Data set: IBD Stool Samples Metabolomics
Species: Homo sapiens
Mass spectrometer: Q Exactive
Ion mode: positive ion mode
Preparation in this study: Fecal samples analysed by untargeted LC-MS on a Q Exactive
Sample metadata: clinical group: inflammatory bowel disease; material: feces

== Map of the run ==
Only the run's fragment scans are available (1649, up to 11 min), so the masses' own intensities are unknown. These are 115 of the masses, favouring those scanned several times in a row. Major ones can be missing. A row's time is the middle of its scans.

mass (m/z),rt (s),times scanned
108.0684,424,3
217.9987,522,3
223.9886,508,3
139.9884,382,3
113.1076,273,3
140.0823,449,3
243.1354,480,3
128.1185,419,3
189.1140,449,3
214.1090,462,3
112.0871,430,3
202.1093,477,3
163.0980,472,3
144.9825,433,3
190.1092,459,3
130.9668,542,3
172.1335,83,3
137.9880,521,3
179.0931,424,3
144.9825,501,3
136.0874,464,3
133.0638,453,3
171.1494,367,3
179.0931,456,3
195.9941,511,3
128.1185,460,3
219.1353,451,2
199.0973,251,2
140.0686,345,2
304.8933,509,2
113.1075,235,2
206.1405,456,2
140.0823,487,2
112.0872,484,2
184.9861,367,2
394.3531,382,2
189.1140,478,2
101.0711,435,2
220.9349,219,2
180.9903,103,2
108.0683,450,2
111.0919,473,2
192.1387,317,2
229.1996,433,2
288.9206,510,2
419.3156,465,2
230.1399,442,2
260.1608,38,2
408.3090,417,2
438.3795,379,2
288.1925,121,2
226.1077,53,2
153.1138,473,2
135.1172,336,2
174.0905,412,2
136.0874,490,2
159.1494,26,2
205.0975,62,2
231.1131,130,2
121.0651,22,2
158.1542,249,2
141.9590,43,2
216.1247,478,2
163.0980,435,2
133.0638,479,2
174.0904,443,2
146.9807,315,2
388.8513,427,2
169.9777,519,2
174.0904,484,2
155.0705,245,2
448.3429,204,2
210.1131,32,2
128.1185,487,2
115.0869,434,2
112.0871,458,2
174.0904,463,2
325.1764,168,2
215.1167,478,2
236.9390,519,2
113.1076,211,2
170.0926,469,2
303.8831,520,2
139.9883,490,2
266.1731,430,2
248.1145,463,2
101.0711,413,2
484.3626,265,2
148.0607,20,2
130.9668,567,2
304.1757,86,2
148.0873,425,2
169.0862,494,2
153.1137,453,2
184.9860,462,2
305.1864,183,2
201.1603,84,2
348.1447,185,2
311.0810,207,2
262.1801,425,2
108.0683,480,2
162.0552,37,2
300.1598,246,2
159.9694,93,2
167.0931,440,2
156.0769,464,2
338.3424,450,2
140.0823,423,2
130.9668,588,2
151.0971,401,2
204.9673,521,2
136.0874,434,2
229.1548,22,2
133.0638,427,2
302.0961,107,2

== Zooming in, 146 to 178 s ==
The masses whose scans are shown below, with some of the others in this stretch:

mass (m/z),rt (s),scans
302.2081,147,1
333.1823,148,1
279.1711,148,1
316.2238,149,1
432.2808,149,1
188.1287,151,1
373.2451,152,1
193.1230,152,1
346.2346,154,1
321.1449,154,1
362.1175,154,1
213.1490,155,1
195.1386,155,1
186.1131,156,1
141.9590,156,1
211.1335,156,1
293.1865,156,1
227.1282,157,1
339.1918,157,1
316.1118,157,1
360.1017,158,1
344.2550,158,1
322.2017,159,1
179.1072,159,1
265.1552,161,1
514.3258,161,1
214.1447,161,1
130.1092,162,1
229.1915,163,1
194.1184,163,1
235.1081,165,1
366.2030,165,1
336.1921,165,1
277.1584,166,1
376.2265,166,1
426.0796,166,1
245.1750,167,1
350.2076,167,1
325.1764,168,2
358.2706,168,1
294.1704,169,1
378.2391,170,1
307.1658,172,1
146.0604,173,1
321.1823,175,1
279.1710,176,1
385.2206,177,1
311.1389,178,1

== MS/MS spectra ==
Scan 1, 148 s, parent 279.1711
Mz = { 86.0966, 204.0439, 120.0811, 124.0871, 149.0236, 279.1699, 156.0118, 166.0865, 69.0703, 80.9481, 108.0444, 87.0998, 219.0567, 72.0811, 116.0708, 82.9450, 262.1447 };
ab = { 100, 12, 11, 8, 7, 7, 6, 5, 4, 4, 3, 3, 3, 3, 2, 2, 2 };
Likely formula C15H22N2O3 ([M+H]+, ion C15H23N2O3+). Class: Carboxylic acids and derivatives.
Candidates for C15H22N2O3 [M+H]+, with the chance of each: H-Ile-Phe, CCC(C)C(N)C(=O)NC(Cc1ccccc1)C(=O)O 0.16; H-Leu-Phe-OH, CC(C)CC(N)C(=O)NC(Cc1ccccc1)C(=O)O 0.12; none of these 0.72
Assigned peaks: 279.1699 precursor; 166.0865 C9H12NO2+; 149.0236 C8H5O3+; 120.0811 C8H10N+; 86.0966 C5H12N+

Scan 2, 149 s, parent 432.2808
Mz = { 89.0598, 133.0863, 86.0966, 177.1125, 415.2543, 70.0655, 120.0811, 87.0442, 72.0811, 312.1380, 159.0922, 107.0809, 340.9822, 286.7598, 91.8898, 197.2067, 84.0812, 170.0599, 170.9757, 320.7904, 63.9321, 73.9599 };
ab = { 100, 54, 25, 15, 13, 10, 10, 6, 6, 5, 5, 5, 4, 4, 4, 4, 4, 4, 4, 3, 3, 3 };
Ion formula C18H42NO10+; adduct and structure open. Class: Organooxygen compounds.
Assigned peaks: 415.2543 C18H39O10+; 177.1125 C8H17O4+; 133.0863 C6H13O3+; 89.0598 C4H9O2+; 87.0442 C4H7O2+

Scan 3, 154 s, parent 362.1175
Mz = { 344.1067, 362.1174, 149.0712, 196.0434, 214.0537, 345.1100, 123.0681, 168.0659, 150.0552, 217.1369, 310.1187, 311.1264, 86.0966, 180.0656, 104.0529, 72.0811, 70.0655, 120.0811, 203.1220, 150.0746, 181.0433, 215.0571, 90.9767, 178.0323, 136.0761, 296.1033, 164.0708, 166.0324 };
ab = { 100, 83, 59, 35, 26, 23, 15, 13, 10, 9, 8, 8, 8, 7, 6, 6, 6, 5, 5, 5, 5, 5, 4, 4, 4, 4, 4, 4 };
Likely formula C17H19N3O4S ([M+H]+, ion C17H20N3O4S+). Class: Benzimidazoles.
Assigned peaks: 362.1174 precursor; 344.1067 C17H18N3O3S+; 310.1187 C17H16N3O3+; 296.1033 C16H14N3O3+; 214.0537 C9H12NO3S+; 196.0434 C9H10NO2S+; 181.0433 C8H9N2OS+; 180.0656 C9H10NO3+; 178.0323 C9H8NOS+; 168.0659 C8H10NO3+; 164.0708 C9H10NO2+; 150.0552 C8H8NO2+; 149.0712 C8H9N2O+; 136.0761 C8H10NO+; 123.0681 C7H9NO+•; 120.0811 C8H10N+; 104.0529 C4H10NS+; 86.0966 C5H12N+; 72.0811 C4H10N+; 70.0655 C4H8N+

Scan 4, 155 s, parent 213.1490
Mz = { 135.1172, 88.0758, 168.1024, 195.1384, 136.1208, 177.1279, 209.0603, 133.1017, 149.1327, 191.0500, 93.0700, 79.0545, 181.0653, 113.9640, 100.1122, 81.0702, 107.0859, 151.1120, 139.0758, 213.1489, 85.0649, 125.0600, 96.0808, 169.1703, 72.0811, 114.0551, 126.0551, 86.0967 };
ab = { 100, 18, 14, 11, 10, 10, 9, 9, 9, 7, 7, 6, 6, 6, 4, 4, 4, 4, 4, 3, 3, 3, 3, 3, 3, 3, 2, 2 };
Likely formula C12H20O3 ([M+H]+, ion C12H21O3+).
Candidates for C12H20O3 [M+H]+, with the chance of each: cucurbic acid, CCC=CCC1C(O)CCC1CC(=O)O 0.39; none of these 0.61
Assigned peaks: 213.1489 precursor; 195.1384 C12H19O2+; 177.1279 C12H17O+; 149.1327 C11H17+; 135.1172 C10H15+; 133.1017 C10H13+; 107.0859 C8H11+; 93.0700 C7H9+; 81.0702 C6H9+; 79.0545 C6H7+

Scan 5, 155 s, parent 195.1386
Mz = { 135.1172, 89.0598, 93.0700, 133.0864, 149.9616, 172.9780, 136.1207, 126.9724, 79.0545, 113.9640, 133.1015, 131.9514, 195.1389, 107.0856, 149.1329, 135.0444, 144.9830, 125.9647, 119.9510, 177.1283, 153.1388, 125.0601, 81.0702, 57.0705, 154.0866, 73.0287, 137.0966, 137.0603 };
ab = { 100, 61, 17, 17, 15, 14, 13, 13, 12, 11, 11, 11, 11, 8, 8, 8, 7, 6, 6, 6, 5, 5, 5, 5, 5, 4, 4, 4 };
Elutes with scan 4, and the two masses fit one molecule, C12H20O3, as [M+H]+ there and [M+H-H2O]+ here. So this ion is probably C12H19O2+.
Assigned peaks: 195.1389 precursor; 177.1283 C12H17O+; 149.1329 C11H17+; 137.0966 C9H13O+; 137.0603 C8H9O2+; 135.1172 C10H15+; 133.1015 C10H13+; 125.0601 C7H9O2+; 107.0856 C8H11+; 93.0700 C7H9+; 81.0702 C6H9+; 79.0545 C6H7+; 73.0287 C3H5O2+; 57.0705 C4H9+

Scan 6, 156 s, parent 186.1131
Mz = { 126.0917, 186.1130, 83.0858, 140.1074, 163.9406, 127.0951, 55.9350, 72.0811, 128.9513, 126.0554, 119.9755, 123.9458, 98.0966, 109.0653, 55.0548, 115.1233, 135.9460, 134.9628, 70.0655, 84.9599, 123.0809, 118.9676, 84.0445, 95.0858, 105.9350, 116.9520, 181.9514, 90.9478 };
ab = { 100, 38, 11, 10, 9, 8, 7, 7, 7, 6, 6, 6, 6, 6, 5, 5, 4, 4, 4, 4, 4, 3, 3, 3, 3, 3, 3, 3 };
Likely formula C9H15NO3 ([M+H]+, ion C9H16NO3+).
Assigned peaks: 186.1130 precursor; 140.1074 C8H14NO+; 126.0917 C7H12NO+; 126.0554 C6H8NO2+; 109.0653 C7H9O+; 98.0966 C6H12N+; 83.0858 C6H11+; 72.0811 C4H10N+; 55.0548 C4H7+

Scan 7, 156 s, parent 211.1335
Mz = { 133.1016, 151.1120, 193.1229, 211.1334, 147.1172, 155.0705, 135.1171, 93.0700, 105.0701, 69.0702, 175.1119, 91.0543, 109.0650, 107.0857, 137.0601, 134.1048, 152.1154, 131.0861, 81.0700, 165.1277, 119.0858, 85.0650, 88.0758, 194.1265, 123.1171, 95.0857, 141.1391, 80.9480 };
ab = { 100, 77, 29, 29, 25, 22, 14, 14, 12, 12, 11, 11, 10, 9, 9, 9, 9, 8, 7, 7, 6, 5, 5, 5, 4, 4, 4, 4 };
Putatively Jasmonic acid (C12H18O3, [M+H]+): CCC=CCC1C(=O)CCC1CC(=O)O.
Assigned peaks: 211.1334 precursor; 193.1229 C12H17O2+; 175.1119 C12H15O+; 165.1277 C11H17O+; 155.0705 C8H11O3+ (*CC1C(=O)CCC1CC(=O)O); 151.1120 C10H15O+ (*C1CCC(=O)C1CC=CCC); 147.1172 C11H15+; 137.0601 C8H9O2+; 133.1016 C10H13+; 131.0861 C10H11+; 123.1171 C9H15+; 119.0858 C9H11+; 109.0650 C7H9O+; 107.0857 C8H11+; 105.0701 C8H9+; 95.0857 C7H11+; 93.0700 C7H9+; 91.0543 C7H7+; 85.0650 C5H9O+; 81.0700 C6H9+; 69.0702 C5H9+ (*CC=CCC)

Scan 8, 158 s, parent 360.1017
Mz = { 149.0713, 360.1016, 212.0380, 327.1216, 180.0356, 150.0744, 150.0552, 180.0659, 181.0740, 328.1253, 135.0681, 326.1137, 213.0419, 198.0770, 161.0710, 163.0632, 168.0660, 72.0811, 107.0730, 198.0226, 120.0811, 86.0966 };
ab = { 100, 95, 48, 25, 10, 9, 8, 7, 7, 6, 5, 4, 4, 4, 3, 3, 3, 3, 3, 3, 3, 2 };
Putatively Omeprazole sulfide 5-carboxylic acid (C17H17N3O4S, [M+H]+): COc1ccc2[nH]c(SCc3ncc(C(=O)O)c(OC)c3C)nc2c1.
Assigned peaks: 360.1016 precursor; 327.1216 C17H17N3O4+•; 326.1137 C17H16N3O4+; 212.0380 C9H10NO3S+ (*SCc1ncc(C(=O)O)c(OC)c1C); 180.0659 C9H10NO3+ (*Cc1ncc(C(=O)O)c(OC)c1C); 161.0710 C9H9N2O+; 150.0552 C8H8NO2+; 149.0713 C8H9N2O+ (*c1nc2cc(OC)ccc2[nH]1)

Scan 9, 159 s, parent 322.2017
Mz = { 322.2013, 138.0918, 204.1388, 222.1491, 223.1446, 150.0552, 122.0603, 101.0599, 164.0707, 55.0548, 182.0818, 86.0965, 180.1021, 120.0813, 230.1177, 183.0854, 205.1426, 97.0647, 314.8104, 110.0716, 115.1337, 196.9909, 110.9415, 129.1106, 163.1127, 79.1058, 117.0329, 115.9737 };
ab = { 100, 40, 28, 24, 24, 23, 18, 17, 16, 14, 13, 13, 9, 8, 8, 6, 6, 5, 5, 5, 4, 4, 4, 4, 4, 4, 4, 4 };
Ion formula C18H28NO4+; adduct and structure open.
Assigned peaks: 322.2013 precursor; 222.1491 C13H20NO2+; 204.1388 C13H18NO+; 182.0818 C9H12NO3+; 180.1021 C10H14NO2+; 164.0707 C9H10NO2+; 163.1127 C11H15O+; 150.0552 C8H8NO2+; 138.0918 C8H12NO+; 122.0603 C7H8NO+; 120.0813 C8H10N+; 117.0329 C8H5O+; 101.0599 C5H9O2+; 97.0647 C6H9O+; 86.0965 C5H12N+; 55.0548 C4H7+

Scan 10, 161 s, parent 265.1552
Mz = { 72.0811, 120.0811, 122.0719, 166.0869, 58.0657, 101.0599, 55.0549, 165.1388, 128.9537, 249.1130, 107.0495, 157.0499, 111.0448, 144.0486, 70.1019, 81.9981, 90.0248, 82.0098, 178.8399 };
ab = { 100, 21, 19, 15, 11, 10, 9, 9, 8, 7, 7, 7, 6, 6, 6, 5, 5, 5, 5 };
[M+H]+ of C14H20N2O3; probably Valylphenylalanine, CC(C)C(N)C(=O)NC(Cc1ccccc1)C(=O)O or a near isomer. Class: Carboxylic acids and derivatives.
Candidates for C14H20N2O3 [M+H]+, with the chance of each: Valylphenylalanine, CC(C)C(N)C(=O)NC(Cc1ccccc1)C(=O)O 0.38; none of these 0.62
Assigned peaks: 166.0869 C9H12NO2+; 165.1388 C10H17N2+; 120.0811 C8H10N+; 111.0448 C6H7O2+; 107.0495 C7H7O+; 101.0599 C5H9O2+; 72.0811 C4H10N+; 58.0657 C3H8N+; 55.0549 C4H7+

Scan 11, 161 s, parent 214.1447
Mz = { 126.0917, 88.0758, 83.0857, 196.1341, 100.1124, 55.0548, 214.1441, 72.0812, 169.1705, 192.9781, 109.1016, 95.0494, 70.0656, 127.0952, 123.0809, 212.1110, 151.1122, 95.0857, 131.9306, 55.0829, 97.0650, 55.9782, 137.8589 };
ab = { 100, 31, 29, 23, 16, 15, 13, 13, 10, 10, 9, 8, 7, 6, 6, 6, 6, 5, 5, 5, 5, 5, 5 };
Likely formula C11H19NO3 ([M+H]+, ion C11H20NO3+). A better scan would help confirm this.
Assigned peaks: 214.1441 precursor; 196.1341 C11H18NO2+; 151.1122 C10H15O+; 126.0917 C7H12NO+; 123.0809 C8H11O+; 109.1016 C8H13+; 100.1124 C6H14N+; 97.0650 C6H9O+; 95.0857 C7H11+; 95.0494 C6H7O+; 88.0758 C4H10NO+; 83.0857 C6H11+; 72.0812 C4H10N+; 70.0656 C4H8N+; 55.0548 C4H7+

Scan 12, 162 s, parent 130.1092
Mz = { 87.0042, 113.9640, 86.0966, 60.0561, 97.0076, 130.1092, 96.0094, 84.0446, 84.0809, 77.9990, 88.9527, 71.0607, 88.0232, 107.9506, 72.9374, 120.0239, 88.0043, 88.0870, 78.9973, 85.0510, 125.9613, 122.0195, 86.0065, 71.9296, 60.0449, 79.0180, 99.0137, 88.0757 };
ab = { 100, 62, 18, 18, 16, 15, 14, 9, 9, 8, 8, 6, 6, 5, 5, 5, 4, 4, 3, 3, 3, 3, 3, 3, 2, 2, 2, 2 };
Likely formula C4H11N5 ([M+H]+, ion C4H12N5+). Much of the strong signal is not assigned to this ion.

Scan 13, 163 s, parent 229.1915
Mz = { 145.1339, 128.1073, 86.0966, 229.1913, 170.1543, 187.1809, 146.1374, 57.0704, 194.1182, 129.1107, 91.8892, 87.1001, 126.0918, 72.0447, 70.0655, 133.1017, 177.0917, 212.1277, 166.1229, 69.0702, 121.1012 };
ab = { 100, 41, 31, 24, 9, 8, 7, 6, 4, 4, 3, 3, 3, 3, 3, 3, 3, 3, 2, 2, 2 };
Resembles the [M+H]+ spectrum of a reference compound (CCC(=O)NCCCCCNC(C)=O, m/z 201.1598); the precursor differs by +C2H4. 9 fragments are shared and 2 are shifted. Likely C12H24N2O2, observed as [M+H]+. Treat the relationship as a lead only.
Assigned peaks: 229.1913 precursor; 187.1809 C10H23N2O+; 170.1543 C10H20NO+; 166.1229 C10H16NO+; 145.1339 C7H17N2O+; 128.1073 C7H14NO+; 86.0966 C5H12N+; 72.0447 C3H6NO+; 70.0655 C4H8N+; 69.0702 C5H9+

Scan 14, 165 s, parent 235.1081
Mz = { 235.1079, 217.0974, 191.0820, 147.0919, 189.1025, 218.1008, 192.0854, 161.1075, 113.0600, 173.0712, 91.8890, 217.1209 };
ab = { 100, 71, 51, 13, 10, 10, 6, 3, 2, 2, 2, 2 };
Ion formula C12H15N2O3+; adduct and structure open.
Assigned peaks: 235.1079 precursor; 217.0974 C12H13N2O2+; 191.0820 C10H11N2O2+; 189.1025 C11H13N2O+; 161.1075 C10H13N2+; 147.0919 C9H11N2+

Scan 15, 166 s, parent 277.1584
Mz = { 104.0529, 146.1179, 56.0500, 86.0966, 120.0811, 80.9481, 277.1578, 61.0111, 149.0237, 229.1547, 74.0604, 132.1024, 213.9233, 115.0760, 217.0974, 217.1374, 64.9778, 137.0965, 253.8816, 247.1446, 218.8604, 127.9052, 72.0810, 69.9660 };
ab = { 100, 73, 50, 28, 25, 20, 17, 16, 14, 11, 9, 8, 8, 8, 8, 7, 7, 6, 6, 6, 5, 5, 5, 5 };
Likely formula C12H24N2O3S ([M+H]+, ion C12H25N2O3S+). Class: Carboxylic acids and derivatives.
Candidates for C12H24N2O3S [M+H]+, with the chance of each: COC(=O)C(CC(C)C)NC(=O)C(N)CCSC (in silico) 0.18; none of these 0.82
Assigned peaks: 277.1578 precursor; 229.1547 C11H21N2O3+; 217.1374 C10H21N2OS+; 146.1179 C7H16NO2+; 137.0965 C9H13O+; 132.1024 C6H14NO2+; 120.0811 C8H10N+; 115.0760 C6H11O2+; 104.0529 C4H10NS+; 86.0966 C5H12N+; 74.0604 C3H8NO+; 72.0810 C4H10N+; 61.0111 C2H5S+; 56.0500 C3H6N+

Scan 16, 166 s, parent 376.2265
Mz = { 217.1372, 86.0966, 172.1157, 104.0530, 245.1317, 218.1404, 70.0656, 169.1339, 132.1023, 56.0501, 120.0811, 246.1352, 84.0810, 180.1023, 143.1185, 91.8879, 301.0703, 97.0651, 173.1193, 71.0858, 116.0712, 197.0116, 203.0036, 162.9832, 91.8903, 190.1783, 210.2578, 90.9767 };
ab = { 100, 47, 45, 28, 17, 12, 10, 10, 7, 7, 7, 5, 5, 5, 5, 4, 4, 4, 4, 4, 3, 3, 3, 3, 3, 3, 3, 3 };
Low-mass fragments fit 169.1339 C9H17N2O+, 132.1023 C6H14NO2+, 120.0811 C8H10N+, 86.0966 C5H12N+, 84.0810 C5H10N+, 70.0656 C4H8N+, 56.0501 C3H6N+. Commonly read as 86.0966 (leucine or isoleucine immonium), though other structures fit. Tentative formulas, best first: C17H34N3O4S+, score 0.45. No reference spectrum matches. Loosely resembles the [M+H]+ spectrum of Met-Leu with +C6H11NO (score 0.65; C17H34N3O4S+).

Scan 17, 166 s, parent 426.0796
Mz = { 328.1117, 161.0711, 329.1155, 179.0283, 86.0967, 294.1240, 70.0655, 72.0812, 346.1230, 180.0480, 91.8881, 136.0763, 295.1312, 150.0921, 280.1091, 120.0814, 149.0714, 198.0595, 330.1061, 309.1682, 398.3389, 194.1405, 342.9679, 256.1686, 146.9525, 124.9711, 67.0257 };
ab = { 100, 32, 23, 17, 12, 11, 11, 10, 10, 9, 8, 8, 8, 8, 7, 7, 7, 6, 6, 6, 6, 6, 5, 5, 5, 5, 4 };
Likely formula C17H19N3O6S2 ([M+H]+, ion C17H20N3O6S2+). Class: Benzimidazoles.
Assigned peaks: 346.1230 C17H20N3O3S+; 328.1117 C17H18N3O2S+; 280.1091 C16H14N3O2+; 198.0595 C9H12NO2S+; 180.0480 C9H10NOS+; 179.0283 C8H7N2OS+; 161.0711 C9H9N2O+; 150.0921 C9H12NO+; 149.0714 C8H9N2O+; 136.0763 C8H10NO+; 120.0814 C8H10N+; 86.0967 C5H12N+; 72.0812 C4H10N+; 70.0655 C4H8N+

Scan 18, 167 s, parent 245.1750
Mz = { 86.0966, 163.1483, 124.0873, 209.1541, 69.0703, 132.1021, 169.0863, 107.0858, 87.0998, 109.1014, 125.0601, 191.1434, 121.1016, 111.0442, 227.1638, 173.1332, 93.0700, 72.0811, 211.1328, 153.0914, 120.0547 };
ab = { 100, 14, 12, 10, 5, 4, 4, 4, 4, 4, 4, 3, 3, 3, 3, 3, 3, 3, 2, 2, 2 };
Mass differences fit 2 H2O to 209.1541. Low-mass fragments fit 124.0873 C6H10N3+, 86.0966 C5H12N+, 69.0703 C5H9+. Commonly read as 86.0966 (leucine or isoleucine immonium), though other structures fit. Formula: undetermined. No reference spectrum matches.

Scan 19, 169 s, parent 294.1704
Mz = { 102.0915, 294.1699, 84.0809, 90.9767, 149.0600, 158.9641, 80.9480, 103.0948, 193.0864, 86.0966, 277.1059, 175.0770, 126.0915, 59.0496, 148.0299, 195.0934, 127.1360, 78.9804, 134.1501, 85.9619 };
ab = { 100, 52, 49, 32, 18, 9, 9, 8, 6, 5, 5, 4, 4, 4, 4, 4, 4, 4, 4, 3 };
Ion formula C16H24NO4+; adduct and structure open.
Assigned peaks: 294.1699 precursor; 193.0864 C11H13O3+; 149.0600 C9H9O2+; 126.0915 C7H12NO+; 102.0915 C5H12NO+; 86.0966 C5H12N+; 84.0809 C5H10N+; 59.0496 C3H7O+

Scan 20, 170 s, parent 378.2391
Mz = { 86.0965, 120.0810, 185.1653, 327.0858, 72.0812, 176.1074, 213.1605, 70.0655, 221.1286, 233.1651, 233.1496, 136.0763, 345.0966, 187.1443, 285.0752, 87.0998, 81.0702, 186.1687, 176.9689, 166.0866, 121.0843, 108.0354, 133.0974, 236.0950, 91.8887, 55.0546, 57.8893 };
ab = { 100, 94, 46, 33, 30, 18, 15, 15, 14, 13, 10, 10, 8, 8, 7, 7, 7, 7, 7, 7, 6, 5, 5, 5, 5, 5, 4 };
Likely formula C20H31N3O4 ([M+H]+, ion C20H32N3O4+). Class: Polypeptides.
Candidates for C20H31N3O4 [M+H]+, with the chance of each: Val-Leu-Phe, CC(C)CC(NC(=O)C(N)C(C)C)C(=O)NC(Cc1ccccc1)C(=O)O 0.19; Val-Ile-Phe, CCC(C)C(NC(=O)C(N)C(C)C)C(=O)NC(Cc1ccccc1)C(=O)O 0.08; none of these 0.73
Assigned peaks: 233.1651 C14H21N2O+; 233.1496 C10H21N2O4+; 221.1286 C12H17N2O2+; 213.1605 C11H21N2O2+; 187.1443 C9H19N2O2+; 185.1653 C10H21N2O+; 176.1074 C11H14NO+; 166.0866 C9H12NO2+; 136.0763 C8H10NO+; 133.0974 C5H13N2O2+; 120.0810 C8H10N+; 86.0965 C5H12N+; 81.0702 C6H9+; 72.0812 C4H10N+; 70.0655 C4H8N+; 55.0546 C4H7+

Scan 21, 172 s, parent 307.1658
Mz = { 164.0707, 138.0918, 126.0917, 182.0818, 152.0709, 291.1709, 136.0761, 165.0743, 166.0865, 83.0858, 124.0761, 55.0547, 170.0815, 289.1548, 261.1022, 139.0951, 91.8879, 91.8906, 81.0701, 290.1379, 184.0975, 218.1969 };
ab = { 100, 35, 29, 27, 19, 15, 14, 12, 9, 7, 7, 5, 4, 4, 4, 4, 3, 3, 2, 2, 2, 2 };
Ion formula C16H23N2O4+; adduct and structure open.
Assigned peaks: 182.0818 C9H12NO3+; 166.0865 C9H12NO2+; 164.0707 C9H10NO2+; 152.0709 C8H10NO2+; 138.0918 C8H12NO+; 136.0761 C8H10NO+; 126.0917 C7H12NO+; 124.0761 C7H10NO+; 83.0858 C6H11+; 55.0547 C4H7+

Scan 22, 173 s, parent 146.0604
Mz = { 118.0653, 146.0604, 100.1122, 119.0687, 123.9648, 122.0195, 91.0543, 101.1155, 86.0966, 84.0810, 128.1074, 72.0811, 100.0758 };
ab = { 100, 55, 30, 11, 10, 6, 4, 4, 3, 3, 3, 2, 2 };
Ion formula C9H8NO+; adduct and structure open. Class: Indoles and derivatives.
Assigned peaks: 146.0604 precursor; 118.0653 C8H8N+; 91.0543 C7H7+

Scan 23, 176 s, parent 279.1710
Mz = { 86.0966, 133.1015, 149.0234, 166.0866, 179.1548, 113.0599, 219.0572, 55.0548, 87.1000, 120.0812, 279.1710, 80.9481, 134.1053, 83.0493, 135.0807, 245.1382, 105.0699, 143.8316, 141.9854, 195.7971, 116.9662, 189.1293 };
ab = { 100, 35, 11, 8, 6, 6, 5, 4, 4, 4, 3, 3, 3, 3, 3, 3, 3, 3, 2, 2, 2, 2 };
Likely formula C15H22N2O3 ([M+H]+, ion C15H23N2O3+). Class: Carboxylic acids and derivatives.
Candidates for C15H22N2O3 [M+H]+, with the chance of each: H-Leu-Phe-OH, CC(C)CC(N)C(=O)NC(Cc1ccccc1)C(=O)O 0.09; H-Ile-Phe, CCC(C)C(N)C(=O)NC(Cc1ccccc1)C(=O)O 0.09; none of these 0.82
Assigned peaks: 279.1710 precursor; 179.1548 C11H19N2+; 166.0866 C9H12NO2+; 149.0234 C8H5O3+; 133.1015 C10H13+; 120.0812 C8H10N+; 113.0599 C6H9O2+; 86.0966 C5H12N+; 55.0548 C4H7+

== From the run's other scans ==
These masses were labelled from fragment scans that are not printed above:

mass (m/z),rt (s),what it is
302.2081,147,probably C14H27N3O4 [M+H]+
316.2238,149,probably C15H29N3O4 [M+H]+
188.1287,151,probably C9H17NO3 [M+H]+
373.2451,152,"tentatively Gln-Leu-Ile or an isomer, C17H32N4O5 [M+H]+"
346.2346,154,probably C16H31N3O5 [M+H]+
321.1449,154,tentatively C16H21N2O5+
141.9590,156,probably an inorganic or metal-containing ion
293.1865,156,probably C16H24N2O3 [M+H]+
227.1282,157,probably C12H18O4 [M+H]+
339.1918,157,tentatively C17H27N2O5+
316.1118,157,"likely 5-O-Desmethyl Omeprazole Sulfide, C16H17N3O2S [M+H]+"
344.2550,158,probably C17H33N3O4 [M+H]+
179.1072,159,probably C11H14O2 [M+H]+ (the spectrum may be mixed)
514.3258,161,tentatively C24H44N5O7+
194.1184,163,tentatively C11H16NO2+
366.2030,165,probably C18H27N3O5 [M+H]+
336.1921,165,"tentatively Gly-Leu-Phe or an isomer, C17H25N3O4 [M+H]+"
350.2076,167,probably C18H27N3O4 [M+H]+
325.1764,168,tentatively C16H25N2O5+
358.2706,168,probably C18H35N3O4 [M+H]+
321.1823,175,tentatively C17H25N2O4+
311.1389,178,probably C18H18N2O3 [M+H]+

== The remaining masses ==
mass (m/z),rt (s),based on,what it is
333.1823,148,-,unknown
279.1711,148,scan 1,probably C15H22N2O3 [M+H]+
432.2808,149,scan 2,C18H42NO10+
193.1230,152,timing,probably [M+H-H2O]+ of the molecule that gives 211.1335 (putatively Jasmonic acid)
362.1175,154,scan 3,probably C17H19N3O4S [M+H]+
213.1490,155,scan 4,probably C12H20O3 [M+H]+
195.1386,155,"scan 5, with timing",probably [M+H-H2O]+ of the molecule that gives 213.1490 (C12H20O3)
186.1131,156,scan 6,probably C9H15NO3 [M+H]+
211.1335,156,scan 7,"putatively Jasmonic acid, C12H18O3 [M+H]+"
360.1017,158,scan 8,"putatively Omeprazole sulfide 5-carboxylic acid, C17H17N3O4S [M+H]+"
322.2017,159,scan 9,C18H28NO4+
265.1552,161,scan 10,"likely Valylphenylalanine or an isomer, C14H20N2O3 [M+H]+"
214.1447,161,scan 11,probably C11H19NO3 [M+H]+
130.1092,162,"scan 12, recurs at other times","probably C4H11N5 [M+H]+ (the spectrum may be mixed) (perhaps background, or a peak's tail)"
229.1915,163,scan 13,probably C12H24N2O2 [M+H]+
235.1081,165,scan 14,C12H15N2O3+
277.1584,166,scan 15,probably C12H24N2O3S [M+H]+
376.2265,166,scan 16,unknown
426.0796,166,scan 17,probably C17H19N3O6S2 [M+H]+
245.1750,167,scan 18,unknown
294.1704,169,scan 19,C16H24NO4+
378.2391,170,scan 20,probably C20H31N3O4 [M+H]+
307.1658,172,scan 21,C16H23N2O4+
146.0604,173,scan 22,C9H8NO+
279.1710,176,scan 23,probably C15H22N2O3 [M+H]+
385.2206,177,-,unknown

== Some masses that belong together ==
- At 155 s, 2 masses probably come from one molecule, C12H20O3: 213.1490 [M+H]+ and 195.1386 [M+H-H2O]+.
- At 156 s, 2 masses probably come from one molecule, putatively Jasmonic acid (C12H18O3): 211.1335 [M+H]+ and 193.1230 [M+H-H2O]+.